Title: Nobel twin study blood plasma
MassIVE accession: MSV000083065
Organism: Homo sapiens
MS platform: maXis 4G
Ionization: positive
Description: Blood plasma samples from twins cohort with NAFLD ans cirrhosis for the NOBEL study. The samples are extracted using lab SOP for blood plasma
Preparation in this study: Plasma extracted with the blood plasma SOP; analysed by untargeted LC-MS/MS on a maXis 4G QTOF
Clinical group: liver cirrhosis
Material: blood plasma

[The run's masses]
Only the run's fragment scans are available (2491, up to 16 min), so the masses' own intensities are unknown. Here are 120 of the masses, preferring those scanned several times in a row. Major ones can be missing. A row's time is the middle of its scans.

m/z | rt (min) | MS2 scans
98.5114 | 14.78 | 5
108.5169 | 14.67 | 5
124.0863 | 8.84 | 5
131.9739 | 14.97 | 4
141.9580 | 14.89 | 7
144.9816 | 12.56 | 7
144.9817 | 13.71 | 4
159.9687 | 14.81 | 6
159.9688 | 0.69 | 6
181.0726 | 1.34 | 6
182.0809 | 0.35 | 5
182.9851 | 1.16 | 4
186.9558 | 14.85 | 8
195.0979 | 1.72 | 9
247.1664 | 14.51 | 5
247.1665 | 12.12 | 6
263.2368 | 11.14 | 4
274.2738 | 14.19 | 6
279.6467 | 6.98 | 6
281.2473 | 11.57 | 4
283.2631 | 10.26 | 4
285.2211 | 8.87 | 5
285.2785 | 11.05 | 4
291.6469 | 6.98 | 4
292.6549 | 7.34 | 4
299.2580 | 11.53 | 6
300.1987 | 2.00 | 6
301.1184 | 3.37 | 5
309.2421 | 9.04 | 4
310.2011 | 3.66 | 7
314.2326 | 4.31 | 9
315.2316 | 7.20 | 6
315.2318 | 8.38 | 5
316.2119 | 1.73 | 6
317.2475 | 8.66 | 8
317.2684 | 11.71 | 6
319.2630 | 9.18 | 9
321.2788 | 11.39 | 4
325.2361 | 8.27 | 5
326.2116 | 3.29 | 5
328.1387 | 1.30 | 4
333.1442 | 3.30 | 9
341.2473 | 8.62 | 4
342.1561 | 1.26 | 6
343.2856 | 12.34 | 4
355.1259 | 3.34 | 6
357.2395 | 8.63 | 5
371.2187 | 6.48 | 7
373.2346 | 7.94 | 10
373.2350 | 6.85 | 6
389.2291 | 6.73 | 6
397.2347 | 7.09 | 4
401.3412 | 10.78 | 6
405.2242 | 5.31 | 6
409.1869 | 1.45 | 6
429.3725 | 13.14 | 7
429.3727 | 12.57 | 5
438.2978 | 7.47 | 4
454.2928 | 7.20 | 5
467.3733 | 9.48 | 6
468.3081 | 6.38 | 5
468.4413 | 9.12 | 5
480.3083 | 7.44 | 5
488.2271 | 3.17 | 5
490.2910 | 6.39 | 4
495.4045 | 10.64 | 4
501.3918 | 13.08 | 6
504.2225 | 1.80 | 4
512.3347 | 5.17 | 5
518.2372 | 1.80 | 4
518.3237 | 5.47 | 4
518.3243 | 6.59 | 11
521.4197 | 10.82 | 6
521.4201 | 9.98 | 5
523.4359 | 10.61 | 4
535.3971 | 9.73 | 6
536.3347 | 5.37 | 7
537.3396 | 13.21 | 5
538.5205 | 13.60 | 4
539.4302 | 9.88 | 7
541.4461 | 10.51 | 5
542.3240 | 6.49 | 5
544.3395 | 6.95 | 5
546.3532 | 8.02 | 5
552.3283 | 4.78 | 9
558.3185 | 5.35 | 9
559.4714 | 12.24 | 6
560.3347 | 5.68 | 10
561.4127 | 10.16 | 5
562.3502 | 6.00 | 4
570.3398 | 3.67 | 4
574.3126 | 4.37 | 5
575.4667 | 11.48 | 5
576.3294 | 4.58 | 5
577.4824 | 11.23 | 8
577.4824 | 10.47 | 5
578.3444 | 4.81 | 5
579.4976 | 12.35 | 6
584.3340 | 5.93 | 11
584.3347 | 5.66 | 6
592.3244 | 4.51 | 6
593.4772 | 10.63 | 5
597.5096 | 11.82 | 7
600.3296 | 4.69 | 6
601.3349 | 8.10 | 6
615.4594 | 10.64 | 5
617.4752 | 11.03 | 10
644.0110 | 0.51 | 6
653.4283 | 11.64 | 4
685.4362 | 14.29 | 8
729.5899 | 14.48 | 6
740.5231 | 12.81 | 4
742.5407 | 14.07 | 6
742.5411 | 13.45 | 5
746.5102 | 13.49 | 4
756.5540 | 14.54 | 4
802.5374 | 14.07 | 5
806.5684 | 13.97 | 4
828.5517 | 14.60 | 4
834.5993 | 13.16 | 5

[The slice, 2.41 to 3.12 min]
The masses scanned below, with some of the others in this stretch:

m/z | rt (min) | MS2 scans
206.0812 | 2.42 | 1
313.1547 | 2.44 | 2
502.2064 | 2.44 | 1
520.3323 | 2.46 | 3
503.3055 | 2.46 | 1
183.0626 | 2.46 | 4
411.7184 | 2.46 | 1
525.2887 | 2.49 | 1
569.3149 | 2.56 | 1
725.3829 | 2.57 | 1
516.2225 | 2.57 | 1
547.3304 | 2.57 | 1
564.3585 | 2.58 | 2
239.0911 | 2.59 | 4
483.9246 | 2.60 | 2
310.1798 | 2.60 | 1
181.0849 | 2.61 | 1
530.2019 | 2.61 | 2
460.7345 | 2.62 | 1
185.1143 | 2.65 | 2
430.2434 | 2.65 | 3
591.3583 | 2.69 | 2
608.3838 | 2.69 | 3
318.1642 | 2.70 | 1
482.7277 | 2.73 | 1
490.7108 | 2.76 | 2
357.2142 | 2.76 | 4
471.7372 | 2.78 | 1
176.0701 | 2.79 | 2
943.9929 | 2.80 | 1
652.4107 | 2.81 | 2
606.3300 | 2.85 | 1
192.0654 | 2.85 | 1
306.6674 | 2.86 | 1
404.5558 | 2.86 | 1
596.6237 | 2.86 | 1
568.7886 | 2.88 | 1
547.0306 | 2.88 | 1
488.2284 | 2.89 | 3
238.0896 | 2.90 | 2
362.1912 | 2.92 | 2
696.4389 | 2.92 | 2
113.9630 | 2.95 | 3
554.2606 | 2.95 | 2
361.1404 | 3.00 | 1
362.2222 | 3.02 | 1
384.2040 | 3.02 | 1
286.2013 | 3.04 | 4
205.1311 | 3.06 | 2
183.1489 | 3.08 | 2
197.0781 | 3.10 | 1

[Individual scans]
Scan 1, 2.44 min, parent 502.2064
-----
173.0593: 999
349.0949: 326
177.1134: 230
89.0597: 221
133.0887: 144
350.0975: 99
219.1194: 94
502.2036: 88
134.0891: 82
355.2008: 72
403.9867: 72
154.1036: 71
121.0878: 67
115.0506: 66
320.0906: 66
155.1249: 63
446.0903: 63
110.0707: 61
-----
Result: By mass alone: 110.0707 C5H8N3+, 89.0597 C4H9O2+. Possible markers: 89.0597 (polyethylene glycol unit).

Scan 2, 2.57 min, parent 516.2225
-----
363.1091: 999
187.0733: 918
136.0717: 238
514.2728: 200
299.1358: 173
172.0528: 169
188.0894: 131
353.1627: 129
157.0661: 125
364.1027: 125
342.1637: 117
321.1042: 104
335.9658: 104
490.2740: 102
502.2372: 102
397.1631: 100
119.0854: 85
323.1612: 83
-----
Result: By mass alone: 119.0854 C9H11+.

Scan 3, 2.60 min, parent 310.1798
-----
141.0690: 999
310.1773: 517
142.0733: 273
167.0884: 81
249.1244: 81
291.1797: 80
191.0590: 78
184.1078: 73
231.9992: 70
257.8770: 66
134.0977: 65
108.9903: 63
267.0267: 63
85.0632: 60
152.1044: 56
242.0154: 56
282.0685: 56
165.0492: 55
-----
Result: Ion formula C20H24NO2+; adduct and structure open. Class: Naphthalenes.
Peak assignments: 310.1773 C20H24NO2+ precursor | 141.0690 C11H9+ (C9H15NO2 lost)

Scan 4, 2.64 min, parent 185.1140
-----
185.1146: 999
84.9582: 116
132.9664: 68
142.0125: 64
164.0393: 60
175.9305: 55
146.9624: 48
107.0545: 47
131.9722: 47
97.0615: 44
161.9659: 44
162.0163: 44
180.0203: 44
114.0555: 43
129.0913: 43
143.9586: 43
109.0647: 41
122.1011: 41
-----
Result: By mass alone: 109.0647 C7H9O+.

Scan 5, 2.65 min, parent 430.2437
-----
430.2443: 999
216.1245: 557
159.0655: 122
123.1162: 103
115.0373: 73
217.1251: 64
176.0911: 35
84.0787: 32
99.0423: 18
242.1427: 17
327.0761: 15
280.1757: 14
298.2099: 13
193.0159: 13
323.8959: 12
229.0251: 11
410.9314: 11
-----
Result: Ion formula C21H36NO8+; adduct and structure open. A better scan would help confirm this.

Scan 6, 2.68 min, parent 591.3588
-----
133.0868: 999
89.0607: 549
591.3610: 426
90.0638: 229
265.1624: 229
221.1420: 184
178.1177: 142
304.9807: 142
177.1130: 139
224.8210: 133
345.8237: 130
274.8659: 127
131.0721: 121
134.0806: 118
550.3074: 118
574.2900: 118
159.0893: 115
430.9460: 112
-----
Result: Ion formula C26H55O14+; adduct and structure open.

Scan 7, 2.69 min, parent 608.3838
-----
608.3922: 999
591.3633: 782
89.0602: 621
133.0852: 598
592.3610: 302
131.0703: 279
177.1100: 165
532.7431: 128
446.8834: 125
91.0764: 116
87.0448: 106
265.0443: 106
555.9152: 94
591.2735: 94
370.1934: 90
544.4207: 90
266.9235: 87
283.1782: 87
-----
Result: By mass alone: 133.0852 C6H13O3+, 131.0703 C6H11O3+. Possible markers: 133.0852 (polyethylene glycol unit).

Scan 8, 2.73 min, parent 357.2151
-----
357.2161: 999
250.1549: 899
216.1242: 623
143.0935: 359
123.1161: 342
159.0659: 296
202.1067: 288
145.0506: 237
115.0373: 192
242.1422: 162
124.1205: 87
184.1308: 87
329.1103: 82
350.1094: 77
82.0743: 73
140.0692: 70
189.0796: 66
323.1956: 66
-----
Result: By mass alone: 145.0506 C7H5N4+, 123.1161 C9H15+.

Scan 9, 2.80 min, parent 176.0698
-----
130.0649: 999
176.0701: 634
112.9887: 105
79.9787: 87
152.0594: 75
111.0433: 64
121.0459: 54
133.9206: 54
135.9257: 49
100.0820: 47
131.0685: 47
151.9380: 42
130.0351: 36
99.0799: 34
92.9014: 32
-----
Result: Likely Indole-3-acetic acid, O=C(O)Cc1c[nH]c2ccccc12 (C10H9NO2, [M+H]+). A better scan would help confirm this.
Chance of each structure for C10H9NO2 [M+H]+: Indole-3-acetic acid, O=C(O)Cc1c[nH]c2ccccc12 (0.71) | none of these (0.29)
Peak assignments: 176.0701 C10H10NO2+ precursor | 130.0649 C9H8N+ indolylmethyl (quinolinium) | 111.0433 C6H7O2+ (C4H3N lost)

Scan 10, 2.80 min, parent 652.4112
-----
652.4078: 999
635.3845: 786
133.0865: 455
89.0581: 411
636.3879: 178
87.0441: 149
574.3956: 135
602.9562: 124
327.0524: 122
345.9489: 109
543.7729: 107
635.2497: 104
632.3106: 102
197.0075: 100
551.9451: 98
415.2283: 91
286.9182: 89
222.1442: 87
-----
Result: Likely HO-PEG14-OH, OCCOCCOCCOCCOCCOCCOCCOCCOCCOCCOCCOCCOCCOCCO (C28H58O15, [M+NH4]+).

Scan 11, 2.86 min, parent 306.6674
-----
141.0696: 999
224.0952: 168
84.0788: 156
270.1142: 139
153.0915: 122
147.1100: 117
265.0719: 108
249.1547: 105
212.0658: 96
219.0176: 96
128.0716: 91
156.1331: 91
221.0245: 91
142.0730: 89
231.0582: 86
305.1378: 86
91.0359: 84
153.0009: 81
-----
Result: Unassigned.

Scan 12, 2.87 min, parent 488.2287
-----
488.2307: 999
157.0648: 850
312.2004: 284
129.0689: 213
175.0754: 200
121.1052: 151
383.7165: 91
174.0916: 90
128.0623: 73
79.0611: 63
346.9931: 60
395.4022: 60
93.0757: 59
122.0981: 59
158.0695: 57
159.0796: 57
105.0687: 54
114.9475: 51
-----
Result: By mass alone: 129.0689 C10H9+.

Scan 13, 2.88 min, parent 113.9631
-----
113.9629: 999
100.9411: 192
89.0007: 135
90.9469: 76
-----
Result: Likely inorganic or metal-containing ion. A better scan would help confirm this.

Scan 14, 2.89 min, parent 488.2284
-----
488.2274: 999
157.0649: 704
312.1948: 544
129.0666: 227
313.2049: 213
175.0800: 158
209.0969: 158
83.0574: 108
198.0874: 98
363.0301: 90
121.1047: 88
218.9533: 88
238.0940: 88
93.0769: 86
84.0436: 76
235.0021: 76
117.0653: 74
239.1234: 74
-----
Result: Precursor loses C6H8O6 to 312.1948. By mass alone: 117.0653 C4H9N2O2+, 84.0436 C4H6NO+.

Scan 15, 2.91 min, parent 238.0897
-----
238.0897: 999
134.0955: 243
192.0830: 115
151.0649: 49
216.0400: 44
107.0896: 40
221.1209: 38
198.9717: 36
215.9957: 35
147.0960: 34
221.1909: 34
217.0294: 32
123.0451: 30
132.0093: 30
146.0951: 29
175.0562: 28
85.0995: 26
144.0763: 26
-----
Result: Tentative composition C12H16NO2S+.

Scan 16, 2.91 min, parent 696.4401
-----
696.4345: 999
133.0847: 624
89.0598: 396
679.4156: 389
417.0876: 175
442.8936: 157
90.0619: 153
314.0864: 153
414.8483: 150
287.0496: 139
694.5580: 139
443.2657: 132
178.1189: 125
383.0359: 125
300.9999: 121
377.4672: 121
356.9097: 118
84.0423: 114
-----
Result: Tentative composition C30H66NO16+. A better scan would help confirm this.

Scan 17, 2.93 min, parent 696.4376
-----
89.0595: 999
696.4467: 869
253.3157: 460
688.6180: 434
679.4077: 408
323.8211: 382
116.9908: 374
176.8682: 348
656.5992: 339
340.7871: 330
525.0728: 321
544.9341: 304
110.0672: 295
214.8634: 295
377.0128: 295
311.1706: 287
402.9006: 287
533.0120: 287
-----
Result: Precursor loses NH3 to 679.4077. By mass alone: 89.0595 C4H9O2+. Possible markers: 89.0595 (polyethylene glycol unit).

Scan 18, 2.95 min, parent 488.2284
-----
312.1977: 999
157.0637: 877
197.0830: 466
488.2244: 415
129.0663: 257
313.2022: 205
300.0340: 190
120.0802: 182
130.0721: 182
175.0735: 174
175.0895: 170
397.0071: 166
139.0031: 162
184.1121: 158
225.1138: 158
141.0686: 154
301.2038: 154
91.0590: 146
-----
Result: By mass alone: 120.0802 C8H10N+. Possible markers: 120.0802 (phenylalanine immonium).

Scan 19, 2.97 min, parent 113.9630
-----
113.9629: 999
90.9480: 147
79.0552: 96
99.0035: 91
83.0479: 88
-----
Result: Likely inorganic or metal-containing ion. A better scan would help confirm this.

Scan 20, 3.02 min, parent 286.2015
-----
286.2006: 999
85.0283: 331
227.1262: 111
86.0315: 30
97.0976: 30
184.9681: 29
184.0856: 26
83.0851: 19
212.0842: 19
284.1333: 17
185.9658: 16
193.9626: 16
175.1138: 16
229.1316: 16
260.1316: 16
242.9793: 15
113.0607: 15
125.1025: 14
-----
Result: Ion formula C15H28NO4+; adduct and structure open. Class: Fatty Acyls.
Peak assignments: 286.2006 C15H28NO4+ precursor | 227.1262 C12H19O4+ (C3H9N lost) | 85.0283 C4H5O2+ | 83.0851 C6H11+

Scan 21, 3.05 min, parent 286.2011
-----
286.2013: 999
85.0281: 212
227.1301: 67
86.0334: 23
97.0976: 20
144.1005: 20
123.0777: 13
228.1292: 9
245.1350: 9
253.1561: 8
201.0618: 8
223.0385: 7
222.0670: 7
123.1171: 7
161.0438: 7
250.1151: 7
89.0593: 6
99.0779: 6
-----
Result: Ion formula C15H28NO4+; adduct and structure open. Class: Fatty Acyls. A better scan would help confirm this.
Peak assignments: 286.2013 C15H28NO4+ precursor | 144.1005 C7H14NO2+ (C8H14O2 lost) | 85.0281 C4H5O2+

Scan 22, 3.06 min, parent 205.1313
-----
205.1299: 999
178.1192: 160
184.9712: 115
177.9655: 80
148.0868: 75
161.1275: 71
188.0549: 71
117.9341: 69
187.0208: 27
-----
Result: Ion formula C10H18N2NaO+; adduct and structure open. A better scan would help confirm this.

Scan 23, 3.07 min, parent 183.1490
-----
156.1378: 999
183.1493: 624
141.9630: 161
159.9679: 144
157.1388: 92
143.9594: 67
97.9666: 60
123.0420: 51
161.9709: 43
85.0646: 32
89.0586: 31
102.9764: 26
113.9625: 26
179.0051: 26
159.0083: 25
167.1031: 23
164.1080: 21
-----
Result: C10H19N2O+; most likely C10H18N2O as [M+H]+. No structure assigned. A better scan would help confirm this.
Peak assignments: 183.1493 C10H19N2O+ precursor | 156.1378 C9H18NO+ (HCN lost)

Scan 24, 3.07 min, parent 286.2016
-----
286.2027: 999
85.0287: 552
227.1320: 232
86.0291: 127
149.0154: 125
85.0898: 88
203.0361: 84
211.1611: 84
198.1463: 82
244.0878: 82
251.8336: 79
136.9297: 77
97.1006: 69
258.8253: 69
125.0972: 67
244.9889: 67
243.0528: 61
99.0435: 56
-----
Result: By mass alone: 99.0435 C5H7O2+, 97.1006 C7H13+, 85.0287 C4H5O2+.

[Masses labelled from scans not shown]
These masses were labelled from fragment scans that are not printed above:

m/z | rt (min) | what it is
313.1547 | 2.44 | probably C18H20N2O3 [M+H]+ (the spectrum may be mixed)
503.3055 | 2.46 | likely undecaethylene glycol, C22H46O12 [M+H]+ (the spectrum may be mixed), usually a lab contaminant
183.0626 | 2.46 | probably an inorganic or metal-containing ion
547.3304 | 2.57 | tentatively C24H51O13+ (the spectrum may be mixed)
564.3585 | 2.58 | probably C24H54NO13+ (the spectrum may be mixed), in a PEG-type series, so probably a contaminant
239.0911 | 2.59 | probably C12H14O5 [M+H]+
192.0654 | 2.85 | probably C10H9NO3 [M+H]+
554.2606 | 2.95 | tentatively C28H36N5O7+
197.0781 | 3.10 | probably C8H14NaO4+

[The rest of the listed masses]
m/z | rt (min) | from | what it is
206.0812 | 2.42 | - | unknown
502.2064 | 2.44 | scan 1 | unknown
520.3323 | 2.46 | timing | probably [M+NH4]+ of the molecule that gives 503.3055 (likely undecaethylene glycol), usually a lab contaminant
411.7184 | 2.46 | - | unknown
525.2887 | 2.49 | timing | probably [M+Na]+ of the molecule that gives 503.3055 (likely undecaethylene glycol), usually a lab contaminant
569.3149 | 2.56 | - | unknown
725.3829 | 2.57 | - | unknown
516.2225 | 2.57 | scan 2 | unknown
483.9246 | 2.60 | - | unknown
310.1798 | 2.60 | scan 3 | C20H24NO2+
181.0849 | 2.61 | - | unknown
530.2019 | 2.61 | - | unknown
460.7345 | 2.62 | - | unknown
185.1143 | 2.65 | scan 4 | unknown
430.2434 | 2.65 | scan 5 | probably C21H36NO8+
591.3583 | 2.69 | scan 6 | probably C26H55O14+
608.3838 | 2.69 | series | probably a PEG-type polymer or detergent, one of a series with steps of C2H4O
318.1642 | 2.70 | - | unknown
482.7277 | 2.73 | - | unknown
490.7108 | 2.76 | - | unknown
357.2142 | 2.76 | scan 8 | unknown
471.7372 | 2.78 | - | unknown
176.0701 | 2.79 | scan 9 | likely Indole-3-acetic acid, C10H9NO2 [M+H]+
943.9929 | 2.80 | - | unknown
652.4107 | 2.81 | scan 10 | likely HO-PEG14-OH, C28H58O15 [M+NH4]+, usually a lab contaminant
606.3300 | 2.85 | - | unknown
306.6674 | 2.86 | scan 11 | unknown
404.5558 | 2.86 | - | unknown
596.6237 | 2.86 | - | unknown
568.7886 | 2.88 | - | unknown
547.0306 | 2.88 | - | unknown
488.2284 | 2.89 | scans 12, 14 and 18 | unknown
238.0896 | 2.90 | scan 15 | tentatively C12H16NO2S+
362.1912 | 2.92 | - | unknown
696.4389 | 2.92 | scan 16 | tentatively C30H66NO16+, in a PEG-type series, so probably a contaminant
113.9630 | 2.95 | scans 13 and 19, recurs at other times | probably an inorganic or metal-containing ion (perhaps background, or a peak's tail)
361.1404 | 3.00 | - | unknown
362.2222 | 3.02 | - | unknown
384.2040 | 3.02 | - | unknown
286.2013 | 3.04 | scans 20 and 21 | C15H28NO4+
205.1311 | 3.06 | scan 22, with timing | probably [M+Na]+ of the molecule that gives 183.1489 (C10H18N2O)
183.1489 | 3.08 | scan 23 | probably C10H18N2O [M+H]+

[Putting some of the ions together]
- At 2.46 min, 3 masses probably come from one molecule, likely undecaethylene glycol (C22H46O12), usually a lab contaminant: 503.3055 [M+H]+, 525.2887 [M+Na]+ and 520.3323 [M+NH4]+.
- At 3.08 min, 2 masses probably come from one molecule, C10H18N2O: 183.1489 [M+H]+ and 205.1311 [M+Na]+.